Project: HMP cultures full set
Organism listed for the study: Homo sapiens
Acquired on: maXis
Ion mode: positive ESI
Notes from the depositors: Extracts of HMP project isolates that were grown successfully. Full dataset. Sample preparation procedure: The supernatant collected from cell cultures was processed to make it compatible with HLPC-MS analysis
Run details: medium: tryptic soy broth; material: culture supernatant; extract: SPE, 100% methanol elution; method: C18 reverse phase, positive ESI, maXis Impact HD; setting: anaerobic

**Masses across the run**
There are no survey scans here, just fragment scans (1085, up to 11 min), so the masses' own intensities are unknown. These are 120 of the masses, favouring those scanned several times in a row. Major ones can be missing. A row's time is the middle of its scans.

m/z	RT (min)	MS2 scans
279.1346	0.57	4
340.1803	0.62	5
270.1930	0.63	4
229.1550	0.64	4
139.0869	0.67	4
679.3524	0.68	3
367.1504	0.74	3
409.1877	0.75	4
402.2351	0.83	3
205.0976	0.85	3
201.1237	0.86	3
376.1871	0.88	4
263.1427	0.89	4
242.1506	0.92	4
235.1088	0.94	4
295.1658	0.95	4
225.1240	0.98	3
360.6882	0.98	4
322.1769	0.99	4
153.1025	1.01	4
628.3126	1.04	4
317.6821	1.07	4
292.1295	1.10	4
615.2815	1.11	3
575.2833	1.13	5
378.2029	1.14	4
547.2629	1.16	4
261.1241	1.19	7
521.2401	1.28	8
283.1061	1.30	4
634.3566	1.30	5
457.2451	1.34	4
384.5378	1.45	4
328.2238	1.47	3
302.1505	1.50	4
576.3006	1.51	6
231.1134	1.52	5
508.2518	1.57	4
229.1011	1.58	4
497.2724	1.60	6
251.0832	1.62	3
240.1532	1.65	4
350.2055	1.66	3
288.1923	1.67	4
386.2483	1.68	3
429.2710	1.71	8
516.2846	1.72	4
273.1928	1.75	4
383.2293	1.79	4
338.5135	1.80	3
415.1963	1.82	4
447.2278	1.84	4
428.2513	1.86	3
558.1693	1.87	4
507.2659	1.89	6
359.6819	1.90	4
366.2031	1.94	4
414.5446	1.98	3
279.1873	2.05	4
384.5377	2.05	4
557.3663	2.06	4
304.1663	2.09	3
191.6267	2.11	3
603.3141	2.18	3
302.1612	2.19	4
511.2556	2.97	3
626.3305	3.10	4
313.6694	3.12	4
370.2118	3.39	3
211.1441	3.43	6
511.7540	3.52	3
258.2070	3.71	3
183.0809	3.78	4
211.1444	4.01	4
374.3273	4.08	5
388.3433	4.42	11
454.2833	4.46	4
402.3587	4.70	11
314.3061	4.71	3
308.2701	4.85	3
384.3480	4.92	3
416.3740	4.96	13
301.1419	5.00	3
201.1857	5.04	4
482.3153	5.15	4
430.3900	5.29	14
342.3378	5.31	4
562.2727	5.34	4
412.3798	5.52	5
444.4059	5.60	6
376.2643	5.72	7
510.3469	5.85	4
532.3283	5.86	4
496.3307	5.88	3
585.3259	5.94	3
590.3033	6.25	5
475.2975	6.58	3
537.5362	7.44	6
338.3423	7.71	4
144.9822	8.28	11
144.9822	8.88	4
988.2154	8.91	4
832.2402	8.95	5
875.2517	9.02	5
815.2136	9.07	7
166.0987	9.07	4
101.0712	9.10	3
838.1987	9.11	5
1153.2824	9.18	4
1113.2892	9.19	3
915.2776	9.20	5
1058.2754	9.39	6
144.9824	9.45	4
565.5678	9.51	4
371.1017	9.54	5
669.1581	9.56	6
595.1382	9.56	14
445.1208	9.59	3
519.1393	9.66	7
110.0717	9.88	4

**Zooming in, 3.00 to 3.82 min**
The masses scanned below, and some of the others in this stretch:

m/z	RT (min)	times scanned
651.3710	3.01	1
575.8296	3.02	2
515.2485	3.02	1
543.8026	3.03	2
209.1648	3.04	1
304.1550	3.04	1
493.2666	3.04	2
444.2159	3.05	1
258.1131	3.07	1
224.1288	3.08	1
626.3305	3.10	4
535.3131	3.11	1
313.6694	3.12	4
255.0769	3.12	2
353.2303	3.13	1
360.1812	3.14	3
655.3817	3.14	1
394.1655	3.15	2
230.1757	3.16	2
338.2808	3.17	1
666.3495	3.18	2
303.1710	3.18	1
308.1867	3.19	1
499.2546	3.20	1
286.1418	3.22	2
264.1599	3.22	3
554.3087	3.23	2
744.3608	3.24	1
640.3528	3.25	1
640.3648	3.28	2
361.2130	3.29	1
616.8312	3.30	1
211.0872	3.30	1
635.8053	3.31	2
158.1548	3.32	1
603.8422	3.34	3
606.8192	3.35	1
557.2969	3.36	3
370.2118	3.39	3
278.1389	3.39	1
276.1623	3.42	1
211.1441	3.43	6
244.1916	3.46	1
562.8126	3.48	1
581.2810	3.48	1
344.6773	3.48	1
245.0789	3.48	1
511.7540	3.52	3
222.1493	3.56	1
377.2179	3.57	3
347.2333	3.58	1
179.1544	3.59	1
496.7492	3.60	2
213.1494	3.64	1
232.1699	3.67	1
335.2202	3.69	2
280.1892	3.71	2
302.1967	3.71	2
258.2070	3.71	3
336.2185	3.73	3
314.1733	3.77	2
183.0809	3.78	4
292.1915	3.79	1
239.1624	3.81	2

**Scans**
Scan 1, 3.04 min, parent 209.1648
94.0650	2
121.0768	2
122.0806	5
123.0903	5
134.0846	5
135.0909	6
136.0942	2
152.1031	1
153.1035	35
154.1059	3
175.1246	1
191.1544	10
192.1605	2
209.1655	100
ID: Likely formula C12H20N2O ([M+H]+, ion C12H21N2O+). Estimated probability 0.92.
Structure candidates for C12H20N2O [M+H]+, most likely first:
- [4-[butyl(methyl)amino]-6-methyl-3-pyridinyl]methanol, CCCCN(C)c1cc(C)ncc1CO: 0.10
- Cc1cc(N(C)CC(C)C)c(CO)cn1: 0.09
- other: 0.81
Assigned peaks:
- 94.0650: C6H8N+
- 121.0768: C7H9N2+ (C5H12O lost)
- 134.0846: C8H10N2+•
- 135.0909: C8H11N2+ (C4H10O lost)
- 153.1035: C8H13N2O+ (C4H8 lost)
- 191.1544: C12H19N2+ (H2O lost)
- 209.1655: precursor

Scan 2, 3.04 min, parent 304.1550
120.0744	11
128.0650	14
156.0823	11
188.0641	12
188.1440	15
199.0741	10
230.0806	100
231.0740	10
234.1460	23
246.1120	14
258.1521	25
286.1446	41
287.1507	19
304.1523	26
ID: Likely formula C17H21NO4 ([M+H]+, ion C17H22NO4+). Estimated probability 0.76.
Structure candidates for C17H21NO4 [M+H]+, most likely first:
- COc1ccc(-c2cc(C3(O)CCOC(C)(C)C3)on2)cc1: 0.08
- Hydromorphinol, CN1CCC23c4c5ccc(O)c4OC2C(O)CCC3(O)C1C5: 0.05
- other: 0.87
Assigned peaks:
- 188.1440: C13H18N+
- 199.0741: C13H11O2+
- 230.0806: C13H12NO3+ (C4H10O lost)
- 246.1120: C14H16NO3+ (C3H6O lost)
- 286.1446: C17H20NO3+ (H2O lost)
- 304.1523: precursor

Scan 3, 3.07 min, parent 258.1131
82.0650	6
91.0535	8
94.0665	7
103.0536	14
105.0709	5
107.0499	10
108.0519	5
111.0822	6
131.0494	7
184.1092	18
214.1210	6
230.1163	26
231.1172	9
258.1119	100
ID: Likely formula C15H15NO3 ([M+H]+, ion C15H16NO3+). Estimated probability 0.91.
Assigned peaks:
- 82.0650: C5H8N+
- 91.0535: C7H7+
- 94.0665: C6H8N+
- 103.0536: C8H7+
- 105.0709: C8H9+
- 107.0499: C7H7O+
- 131.0494: C9H7O+
- 230.1163: C14H16NO2+ (CO lost)
- 258.1119: precursor

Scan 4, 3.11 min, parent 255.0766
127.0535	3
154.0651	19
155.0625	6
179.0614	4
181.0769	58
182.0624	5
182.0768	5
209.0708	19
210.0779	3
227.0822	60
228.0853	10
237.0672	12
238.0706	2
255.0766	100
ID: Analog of 11-Hydroxycanthin-6-one (O=c1cccc2c1c1cc[nH]c3ccc(=O)n2c31); mass difference +18.0106, +H2O. Ion formula C14H11N2O3+. Most simply water added: a hydrated form, or a less dehydrated ion of the same compound, position undetermined. Treat the relationship as a lead only.
Assigned peaks:
- 127.0535: C10H7+
- 154.0651: C11H8N+
- 179.0614: C12H7N2+ (C2H4O3 lost)
- 181.0769: C12H9N2+ (C2H2O3 lost)
- 209.0708: C13H9N2O+ (CH2O2 lost)
- 227.0822: C13H11N2O2+ (CO lost)
- 237.0672: C14H9N2O2+ (H2O lost)
- 255.0766: precursor

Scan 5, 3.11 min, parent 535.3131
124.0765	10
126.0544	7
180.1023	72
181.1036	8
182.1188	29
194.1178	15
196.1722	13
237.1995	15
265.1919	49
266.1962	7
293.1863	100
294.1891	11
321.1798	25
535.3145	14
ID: Low-mass fragments fit 124.0765 C7H10NO+.

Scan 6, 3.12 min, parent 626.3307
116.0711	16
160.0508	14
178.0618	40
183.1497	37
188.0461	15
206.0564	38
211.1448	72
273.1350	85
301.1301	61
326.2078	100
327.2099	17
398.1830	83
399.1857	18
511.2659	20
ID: Likely formula C31H43N7O7 ([M+H]+, ion C31H44N7O7+). Estimated probability 0.96.
Assigned peaks:
- 116.0711: C5H10NO2+
- 160.0508: C8H6N3O+
- 178.0618: C8H8N3O2+
- 183.1497: C10H19N2O+
- 188.0461: C9H6N3O2+
- 206.0564: C9H8N3O3+
- 211.1448: C11H19N2O2+
- 398.1830: C20H24N5O4+

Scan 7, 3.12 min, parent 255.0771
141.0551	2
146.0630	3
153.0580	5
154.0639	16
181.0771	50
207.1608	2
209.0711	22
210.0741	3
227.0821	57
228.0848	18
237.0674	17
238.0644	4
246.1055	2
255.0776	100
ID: Likely formula C14H10N2O3 ([M+H]+, ion C14H11N2O3+). Estimated probability 0.95.
Structure candidates for C14H10N2O3 [M+H]+, most likely first:
- 9H-Pyrido(3,4-b)indole-3-carboxylic acid, 1-acetyl-, CC(=O)c1nc(C(=O)O)cc2c1[nH]c1ccccc12: 0.15
- O=C(O)c1cc2c([nH]c3ccccc32)c(C=CO)n1 (in silico): 0.10
- other: 0.75
Assigned peaks:
- 181.0771: C12H9N2+ (C2H2O3 lost)
- 209.0711: C13H9N2O+ (CH2O2 lost)
- 227.0821: C13H11N2O2+ (CO lost)
- 237.0674: C14H9N2O2+ (H2O lost)
- 255.0776: precursor

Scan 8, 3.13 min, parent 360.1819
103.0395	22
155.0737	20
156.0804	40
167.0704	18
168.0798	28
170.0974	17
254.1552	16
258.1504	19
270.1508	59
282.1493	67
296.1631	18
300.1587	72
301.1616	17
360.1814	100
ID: Likely formula C20H25NO5 ([M+H]+, ion C20H26NO5+). Estimated probability 0.96.
Assigned peaks:
- 103.0395: C4H7O3+
- 155.0737: C11H9N+•
- 156.0804: C11H10N+
- 167.0704: C9H11O3+
- 168.0798: C12H10N+
- 170.0974: C12H12N+
- 254.1552: C17H20NO+
- 258.1504: C16H20NO2+
- 270.1508: C17H20NO2+ (C3H6O3 lost)
- 282.1493: C18H20NO2+ (C2H6O3 lost)
- 296.1631: C19H22NO2+ (CH2O2 + H2O lost)
- 300.1587: C18H22NO3+ (C2H4O2 lost)
- 360.1814: precursor

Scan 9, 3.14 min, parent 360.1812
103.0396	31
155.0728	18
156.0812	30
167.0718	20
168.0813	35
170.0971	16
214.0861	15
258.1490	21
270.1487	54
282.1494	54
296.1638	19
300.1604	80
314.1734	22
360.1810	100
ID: Likely formula C20H25NO5 ([M+H]+, ion C20H26NO5+). Estimated probability 0.95.
Assigned peaks:
- 103.0396: C4H7O3+
- 155.0728: C11H9N+•
- 156.0812: C11H10N+
- 167.0718: C9H11O3+
- 168.0813: C12H10N+
- 170.0971: C12H12N+
- 214.0861: C13H12NO2+
- 258.1490: C16H20NO2+
- 270.1487: C17H20NO2+ (C3H6O3 lost)
- 282.1494: C18H20NO2+ (C2H6O3 lost)
- 296.1638: C19H22NO2+ (CH2O2 + H2O lost)
- 300.1604: C18H22NO3+ (C2H4O2 lost)
- 314.1734: C19H24NO3+ (CH2O2 lost)

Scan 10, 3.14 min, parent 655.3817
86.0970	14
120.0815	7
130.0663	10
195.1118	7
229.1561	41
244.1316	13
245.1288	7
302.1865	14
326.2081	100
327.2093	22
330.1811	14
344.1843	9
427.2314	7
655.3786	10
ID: Low-mass fragments fit 130.0663 C9H8N+, 120.0815 C8H10N+, 86.0970 C5H12N+.

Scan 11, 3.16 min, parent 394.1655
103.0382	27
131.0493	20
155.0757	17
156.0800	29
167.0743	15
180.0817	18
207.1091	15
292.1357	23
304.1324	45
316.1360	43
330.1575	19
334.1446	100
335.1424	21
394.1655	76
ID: Ion formula probably C23H24NO5+. Estimated probability 0.68.
Assigned peaks:
- 103.0382: C4H7O3+
- 131.0493: C9H7O+
- 156.0800: C11H10N+
- 167.0743: C12H9N+•
- 180.0817: C13H10N+
- 292.1357: C19H18NO2+
- 304.1324: C20H18NO2+ (C3H6O3 lost)
- 316.1360: C21H18NO2+ (C2H6O3 lost)
- 334.1446: C21H20NO3+ (C2H4O2 lost)
- 394.1655: precursor

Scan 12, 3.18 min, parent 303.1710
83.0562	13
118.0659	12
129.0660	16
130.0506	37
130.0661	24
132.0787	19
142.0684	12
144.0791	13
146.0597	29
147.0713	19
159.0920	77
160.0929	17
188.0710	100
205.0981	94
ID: Likely formula C17H22N2O3 ([M+H]+, ion C17H23N2O3+). Estimated probability 0.98.
Structure candidates for C17H22N2O3 [M+H]+, most likely first:
- 2-(hexanoylamino)-3-(1H-indol-3-yl)propanoic acid, CCCCCC(=O)NC(Cc1c[nH]c2ccccc12)C(=O)O (in silico): 0.05
- CC(C)C(C)C(=O)NC(Cc1c[nH]c2ccccc12)C(=O)O: 0.05
- 3-(1H-indol-3-yl)-2-(3-methylpentanoylamino)propanoic acid, CCC(C)CC(=O)NC(Cc1c[nH]c2ccccc12)C(=O)O: 0.03
- 3-(1H-indol-3-yl)-2-(4-methylpentanoylamino)propanoic acid, CC(C)CCC(=O)NC(Cc1c[nH]c2ccccc12)C(=O)O (in silico): 0.03
- other: 0.84
Assigned peaks:
- 118.0659: C8H8N+
- 129.0660: C5H9N2O2+
- 130.0506: C5H8NO3+
- 130.0661: C9H8N+
- 146.0597: C9H8NO+
- 159.0920: C10H11N2+
- 188.0710: C11H10NO2+
- 205.0981: C11H13N2O2+ (C6H10O lost)

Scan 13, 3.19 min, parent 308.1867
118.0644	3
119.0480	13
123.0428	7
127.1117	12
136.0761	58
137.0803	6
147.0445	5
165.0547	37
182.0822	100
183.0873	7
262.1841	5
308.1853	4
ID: C17H25NO4, seen as [M+H]+. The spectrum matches Tyr-C8:0, N(C(=O)CCCCCCC)C(Cc1ccc(O)cc1)C(=O)O (MSI level 2).
Assigned peaks:
- 118.0644: C8H8N+
- 127.1117: C8H15O+ (*C(=O)CCCCCCC)
- 136.0761: C8H10NO+ tyrosine immonium
- 147.0445: C9H7O2+
- 165.0547: C9H9O3+ (*C(Cc1ccc(O)cc1)C(=O)O)
- 182.0822: C9H12NO3+ (*NC(Cc1ccc(O)cc1)C(=O)O)
- 308.1853: precursor

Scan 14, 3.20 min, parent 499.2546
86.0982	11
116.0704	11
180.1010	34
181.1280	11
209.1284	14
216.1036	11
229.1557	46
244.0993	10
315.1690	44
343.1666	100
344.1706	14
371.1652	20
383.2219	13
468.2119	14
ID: Neutral losses: CH5N to 468.2119. Low-mass fragments fit 116.0704 C5H10NO2+.

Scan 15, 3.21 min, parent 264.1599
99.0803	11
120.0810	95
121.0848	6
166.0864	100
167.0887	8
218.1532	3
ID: Level 2: Phe-C6:0 | C15H21NO3 | [M+H]+ | CCCCCC(=O)NC(Cc1ccccc1)C(=O)O.
Assigned peaks:
- 99.0803: C6H11O+ (*C(=O)CCCCC)
- 120.0810: C8H10N+ phenylalanine immonium
- 166.0864: C9H12NO2+ (*NC(Cc1ccccc1)C(=O)O)
- 218.1532: C14H20NO+ (CH2O2 lost)

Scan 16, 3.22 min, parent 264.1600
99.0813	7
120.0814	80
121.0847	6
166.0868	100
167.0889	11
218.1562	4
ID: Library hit: Phe-C6:0; C15H21NO3; [M+H]+; C(CCCC)C(=O)NC(Cc1ccccc1)C(=O)O.
Assigned peaks:
- 99.0813: C6H11O+ (*C(=O)CCCCC)
- 120.0814: C8H10N+ phenylalanine immonium
- 166.0868: C9H12NO2+ (*NC(Cc1ccccc1)C(=O)O)

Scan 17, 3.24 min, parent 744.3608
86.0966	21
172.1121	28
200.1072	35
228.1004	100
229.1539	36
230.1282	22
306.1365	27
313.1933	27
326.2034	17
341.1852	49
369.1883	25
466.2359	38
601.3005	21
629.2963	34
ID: Low-mass fragments fit 172.1121 C12H14N+, 86.0966 C5H12N+.

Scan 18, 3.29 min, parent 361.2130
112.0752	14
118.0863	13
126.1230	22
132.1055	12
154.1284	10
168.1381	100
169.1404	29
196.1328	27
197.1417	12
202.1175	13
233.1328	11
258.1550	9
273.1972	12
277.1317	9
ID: Likely formula C20H28N2O4 ([M+H]+, ion C20H29N2O4+). Estimated probability 0.83.
Assigned peaks:
- 112.0752: C6H10NO+
- 118.0863: C5H12NO2+
- 168.1381: C10H18NO+
- 196.1328: C11H18NO2+
- 233.1328: C18H17+
- 273.1972: C17H25N2O+ (C3H4O3 lost)

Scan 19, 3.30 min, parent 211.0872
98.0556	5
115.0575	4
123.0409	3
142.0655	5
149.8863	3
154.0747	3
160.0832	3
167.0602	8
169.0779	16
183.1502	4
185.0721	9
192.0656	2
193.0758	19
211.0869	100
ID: [M+H]+ of C13H10N2O; probably 1-acetyl beta carboline, CC(=O)c1nccc2c1[nH]c1ccccc12 or a near isomer.

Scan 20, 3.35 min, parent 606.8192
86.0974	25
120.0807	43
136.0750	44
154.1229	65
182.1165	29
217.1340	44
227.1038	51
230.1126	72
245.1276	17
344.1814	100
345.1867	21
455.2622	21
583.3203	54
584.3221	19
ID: Low-mass fragments fit 120.0807 C8H10N+, 86.0974 C5H12N+.

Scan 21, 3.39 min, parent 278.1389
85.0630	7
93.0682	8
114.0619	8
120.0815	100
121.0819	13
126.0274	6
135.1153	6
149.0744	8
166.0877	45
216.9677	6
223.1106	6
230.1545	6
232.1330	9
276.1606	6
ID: Likely formula C15H19NO4 ([M+H]+, ion C15H20NO4+). Estimated probability 0.98. Class: Carboxylic acids and derivatives.
Assigned peaks:
- 120.0815: C8H10N+
- 166.0877: C9H12NO2+
- 232.1330: C14H18NO2+ (CH2O2 lost)

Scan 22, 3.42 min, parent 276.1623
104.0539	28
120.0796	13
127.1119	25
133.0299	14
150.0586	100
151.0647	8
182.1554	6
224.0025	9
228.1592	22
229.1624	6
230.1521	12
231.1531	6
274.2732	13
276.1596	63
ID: Neutral losses: CH4S to 228.1592. Tentative formulas, best first: C13H26NO3S+, score 0.69. The first would be C13H25NO3S as [M+H]+. Assuming C13H26NO3S+: fragments: 228.1592 C12H22NO3+, 182.1554 C11H20NO+, 150.0586 C5H12NO2S+, 127.1119 C8H15O+, 104.0539 C4H10NS+. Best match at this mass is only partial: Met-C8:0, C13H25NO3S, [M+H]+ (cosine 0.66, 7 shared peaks).

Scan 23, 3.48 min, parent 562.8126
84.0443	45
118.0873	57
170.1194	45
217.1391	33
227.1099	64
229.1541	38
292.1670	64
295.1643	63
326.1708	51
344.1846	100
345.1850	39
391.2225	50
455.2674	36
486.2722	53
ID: Low-mass fragments fit 118.0873 C5H12NO2+, 84.0443 C4H6NO+.

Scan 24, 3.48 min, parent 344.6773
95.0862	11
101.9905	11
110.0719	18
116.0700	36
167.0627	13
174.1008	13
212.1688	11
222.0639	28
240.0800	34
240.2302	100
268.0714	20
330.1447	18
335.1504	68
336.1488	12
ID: Low-mass fragments fit 116.0700 C5H10NO2+, 95.0862 C7H11+.

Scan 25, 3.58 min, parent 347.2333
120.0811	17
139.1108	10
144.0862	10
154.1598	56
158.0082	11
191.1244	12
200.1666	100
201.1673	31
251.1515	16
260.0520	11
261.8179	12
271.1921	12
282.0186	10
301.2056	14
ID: Likely formula C20H30N2O3 ([M+H]+, ion C20H31N2O3+). Some main peaks are unassigned, so the spectrum may be mixed.

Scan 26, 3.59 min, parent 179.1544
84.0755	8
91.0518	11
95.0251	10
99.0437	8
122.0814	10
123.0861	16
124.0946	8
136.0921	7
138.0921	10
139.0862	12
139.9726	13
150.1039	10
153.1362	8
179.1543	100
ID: Ion formula probably C11H19N2+. The call may need more than this one scan.

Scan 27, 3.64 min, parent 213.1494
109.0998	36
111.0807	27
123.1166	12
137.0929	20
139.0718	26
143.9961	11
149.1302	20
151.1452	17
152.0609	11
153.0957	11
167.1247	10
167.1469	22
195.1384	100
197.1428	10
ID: Composition C12H21O3+; not identified further. This scan alone may not settle the call.

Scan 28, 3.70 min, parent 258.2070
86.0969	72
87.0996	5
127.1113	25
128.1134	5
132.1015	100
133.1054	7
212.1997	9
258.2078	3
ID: Likely formula C14H27NO3 ([M+H]+, ion C14H28NO3+). Estimated probability 0.99.
Structure candidates for C14H27NO3 [M+H]+, most likely first:
- Leu-C8:0, CCCCCCCC(=O)NC(CC(C)C)C(=O)O: 0.14
- 3-methyl-2-(octanoylamino)pentanoic acid, CCCCCCCC(=O)NC(C(=O)O)C(C)CC (in silico): 0.06
- other: 0.80
Assigned peaks:
- 86.0969: C5H12N+
- 127.1113: C8H15O+
- 132.1015: C6H14NO2+
- 212.1997: C13H26NO+ (CH2O2 lost)
- 258.2078: precursor

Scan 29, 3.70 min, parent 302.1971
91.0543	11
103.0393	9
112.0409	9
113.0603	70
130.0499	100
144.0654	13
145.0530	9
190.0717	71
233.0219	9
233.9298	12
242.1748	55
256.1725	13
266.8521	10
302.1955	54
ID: Composition C15H28NO5+; not identified further. Estimated probability 0.91.
Assigned peaks:
- 91.0543: C7H7+
- 103.0393: C4H7O3+
- 113.0603: C6H9O2+
- 130.0499: C5H8NO3+
- 144.0654: C6H10NO3+
- 190.0717: C7H12NO5+
- 242.1748: C13H24NO3+ (C2H4O2 lost)
- 302.1955: precursor

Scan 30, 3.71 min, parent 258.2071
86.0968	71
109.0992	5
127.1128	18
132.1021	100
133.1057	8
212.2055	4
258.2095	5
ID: Likely formula C14H27NO3 ([M+H]+, ion C14H28NO3+). Estimated probability 1.00. Class: Carboxylic acids and derivatives.
Structure candidates for C14H27NO3 [M+H]+, most likely first:
- Leu-C8:0, CCCCCCCC(=O)NC(CC(C)C)C(=O)O: 0.14
- 3-methyl-2-(octanoylamino)pentanoic acid, CCCCCCCC(=O)NC(C(=O)O)C(C)CC (in silico): 0.06
- other: 0.80
Assigned peaks:
- 86.0968: C5H12N+
- 127.1128: C8H15O+
- 132.1021: C6H14NO2+
- 258.2095: precursor

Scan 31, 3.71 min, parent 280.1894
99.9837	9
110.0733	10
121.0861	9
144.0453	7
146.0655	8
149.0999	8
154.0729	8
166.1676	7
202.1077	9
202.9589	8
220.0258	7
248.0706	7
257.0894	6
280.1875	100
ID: Elutes with scan 28, and the two masses fit one molecule, C14H27NO3, as [M+H]+ there and [M+Na]+ here. The ion is then C14H27NNaO3+.

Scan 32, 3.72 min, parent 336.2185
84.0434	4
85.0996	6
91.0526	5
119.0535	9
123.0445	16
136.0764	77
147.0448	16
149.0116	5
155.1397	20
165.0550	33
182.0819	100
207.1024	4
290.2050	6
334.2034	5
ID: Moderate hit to C10:0 N-Acyl Tyrosine, CCCCCCCCCC(=O)NC(Cc1ccc(O)cc1)C(=O)O; C19H29NO4 as [M+H]+. The formula is firmer than the structure.
Assigned peaks:
- 123.0445: C7H7O2+
- 136.0764: C8H10NO+
- 147.0448: C9H7O2+
- 165.0550: C9H9O3+
- 182.0819: C9H12NO3+

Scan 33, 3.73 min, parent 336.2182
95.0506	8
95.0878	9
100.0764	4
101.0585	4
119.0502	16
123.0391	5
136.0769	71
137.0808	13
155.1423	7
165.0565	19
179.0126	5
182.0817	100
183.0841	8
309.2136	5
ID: Level 3: C19H29NO4 | [M+H]+ | C10:0 N-Acyl Tyrosine or isomer | CCCCCCCCCC(=O)NC(Cc1ccc(O)cc1)C(=O)O.
Assigned peaks:
- 119.0502: C8H7O+
- 136.0769: C8H10NO+
- 155.1423: C10H19O+
- 165.0565: C12H7N+•
- 182.0817: C9H12NO3+

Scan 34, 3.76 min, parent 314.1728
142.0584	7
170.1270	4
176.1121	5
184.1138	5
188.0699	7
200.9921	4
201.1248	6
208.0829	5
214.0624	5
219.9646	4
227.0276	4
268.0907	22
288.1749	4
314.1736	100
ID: Ion formula probably C19H24NO3+. This scan alone may not settle the call.

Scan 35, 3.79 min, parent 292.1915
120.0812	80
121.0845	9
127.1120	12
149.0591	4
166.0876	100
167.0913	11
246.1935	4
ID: Neutral formula C17H25NO3 ([M+H]+); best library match Phe-C8:0, SMILES CCCCCCCC(=O)NC(Cc1ccccc1)C(=O)O.
Assigned peaks:
- 120.0812: C8H10N+ phenylalanine immonium
- 127.1120: C8H15O+ (*C(=O)CCCCCCC)
- 149.0591: C9H9O2+ (*C(Cc1ccccc1)C(=O)O)
- 166.0876: C9H12NO2+ (*NC(Cc1ccccc1)C(=O)O)

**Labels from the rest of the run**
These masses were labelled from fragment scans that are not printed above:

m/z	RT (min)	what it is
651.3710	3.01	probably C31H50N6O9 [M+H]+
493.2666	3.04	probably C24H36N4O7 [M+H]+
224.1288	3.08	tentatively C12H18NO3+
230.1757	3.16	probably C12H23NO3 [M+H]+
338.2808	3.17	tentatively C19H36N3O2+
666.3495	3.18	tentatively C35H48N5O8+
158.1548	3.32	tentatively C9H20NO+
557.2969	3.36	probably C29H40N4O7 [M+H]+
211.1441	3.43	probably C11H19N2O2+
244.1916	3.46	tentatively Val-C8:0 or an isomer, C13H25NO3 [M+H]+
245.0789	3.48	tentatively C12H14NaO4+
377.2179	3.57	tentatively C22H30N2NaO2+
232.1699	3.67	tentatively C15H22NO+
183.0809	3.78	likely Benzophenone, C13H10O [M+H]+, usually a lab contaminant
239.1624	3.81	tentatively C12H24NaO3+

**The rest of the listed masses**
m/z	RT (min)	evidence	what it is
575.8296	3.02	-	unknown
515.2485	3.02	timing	probably [M+Na]+ of the molecule that gives 493.2666 (C24H36N4O7)
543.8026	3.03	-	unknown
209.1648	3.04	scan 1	probably C12H20N2O [M+H]+
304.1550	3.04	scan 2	probably C17H21NO4 [M+H]+
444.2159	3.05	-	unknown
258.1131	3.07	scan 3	probably C15H15NO3 [M+H]+
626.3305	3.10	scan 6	probably C31H43N7O7 [M+H]+
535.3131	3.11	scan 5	unknown
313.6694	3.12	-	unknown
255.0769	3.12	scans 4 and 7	probably C14H10N2O3 [M+H]+
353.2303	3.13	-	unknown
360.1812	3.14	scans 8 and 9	probably C20H25NO5 [M+H]+
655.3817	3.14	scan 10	unknown
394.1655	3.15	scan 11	tentatively C23H24NO5+
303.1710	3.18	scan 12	probably C17H22N2O3 [M+H]+
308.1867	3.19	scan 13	putatively Tyr-C8:0, C17H25NO4 [M+H]+
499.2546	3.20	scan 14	unknown
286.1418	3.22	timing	probably [M+Na]+ of the molecule that gives 264.1599 (putatively Phe-C6:0)
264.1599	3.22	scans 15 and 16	putatively Phe-C6:0, C15H21NO3 [M+H]+
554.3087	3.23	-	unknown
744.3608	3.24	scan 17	unknown
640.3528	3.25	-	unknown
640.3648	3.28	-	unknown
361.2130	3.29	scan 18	probably C20H28N2O4 [M+H]+
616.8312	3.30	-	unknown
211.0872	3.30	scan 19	likely 1-acetyl beta carboline or an isomer, C13H10N2O [M+H]+
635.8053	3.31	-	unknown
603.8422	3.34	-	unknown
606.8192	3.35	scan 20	unknown
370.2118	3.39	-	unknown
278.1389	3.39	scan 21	probably C15H19NO4 [M+H]+
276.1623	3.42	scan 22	unknown
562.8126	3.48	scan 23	unknown
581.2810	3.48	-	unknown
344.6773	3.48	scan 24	unknown
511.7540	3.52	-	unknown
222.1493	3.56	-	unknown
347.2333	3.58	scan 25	probably C20H30N2O3 [M+H]+ (the spectrum may be mixed)
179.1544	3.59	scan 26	tentatively C11H19N2+
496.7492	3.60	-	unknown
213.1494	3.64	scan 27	probably C12H21O3+
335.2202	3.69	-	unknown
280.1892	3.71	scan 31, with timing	probably [M+Na]+ of the molecule that gives 258.2070 (C14H27NO3)
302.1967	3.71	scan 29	C15H28NO5+
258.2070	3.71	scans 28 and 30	probably C14H27NO3 [M+H]+
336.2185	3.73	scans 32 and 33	tentatively C10:0 N-Acyl Tyrosine or an isomer, C19H29NO4 [M+H]+
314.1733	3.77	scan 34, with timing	tentatively C19H24NO3+, though it may just be [M+Na]+ of the molecule that gives 292.1915 (putatively Phe-C8:0)
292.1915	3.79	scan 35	putatively Phe-C8:0, C17H25NO3 [M+H]+

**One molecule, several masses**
- At 3.04 min, 2 masses probably come from one molecule, C24H36N4O7: 493.2666 [M+H]+ and 515.2485 [M+Na]+.
- At 3.22 min, 2 masses probably come from one molecule, putatively Phe-C6:0 (C15H21NO3): 264.1599 [M+H]+ and 286.1418 [M+Na]+.
- At 3.71 min, 2 masses probably come from one molecule, C14H27NO3: 258.2070 [M+H]+ and 280.1892 [M+Na]+.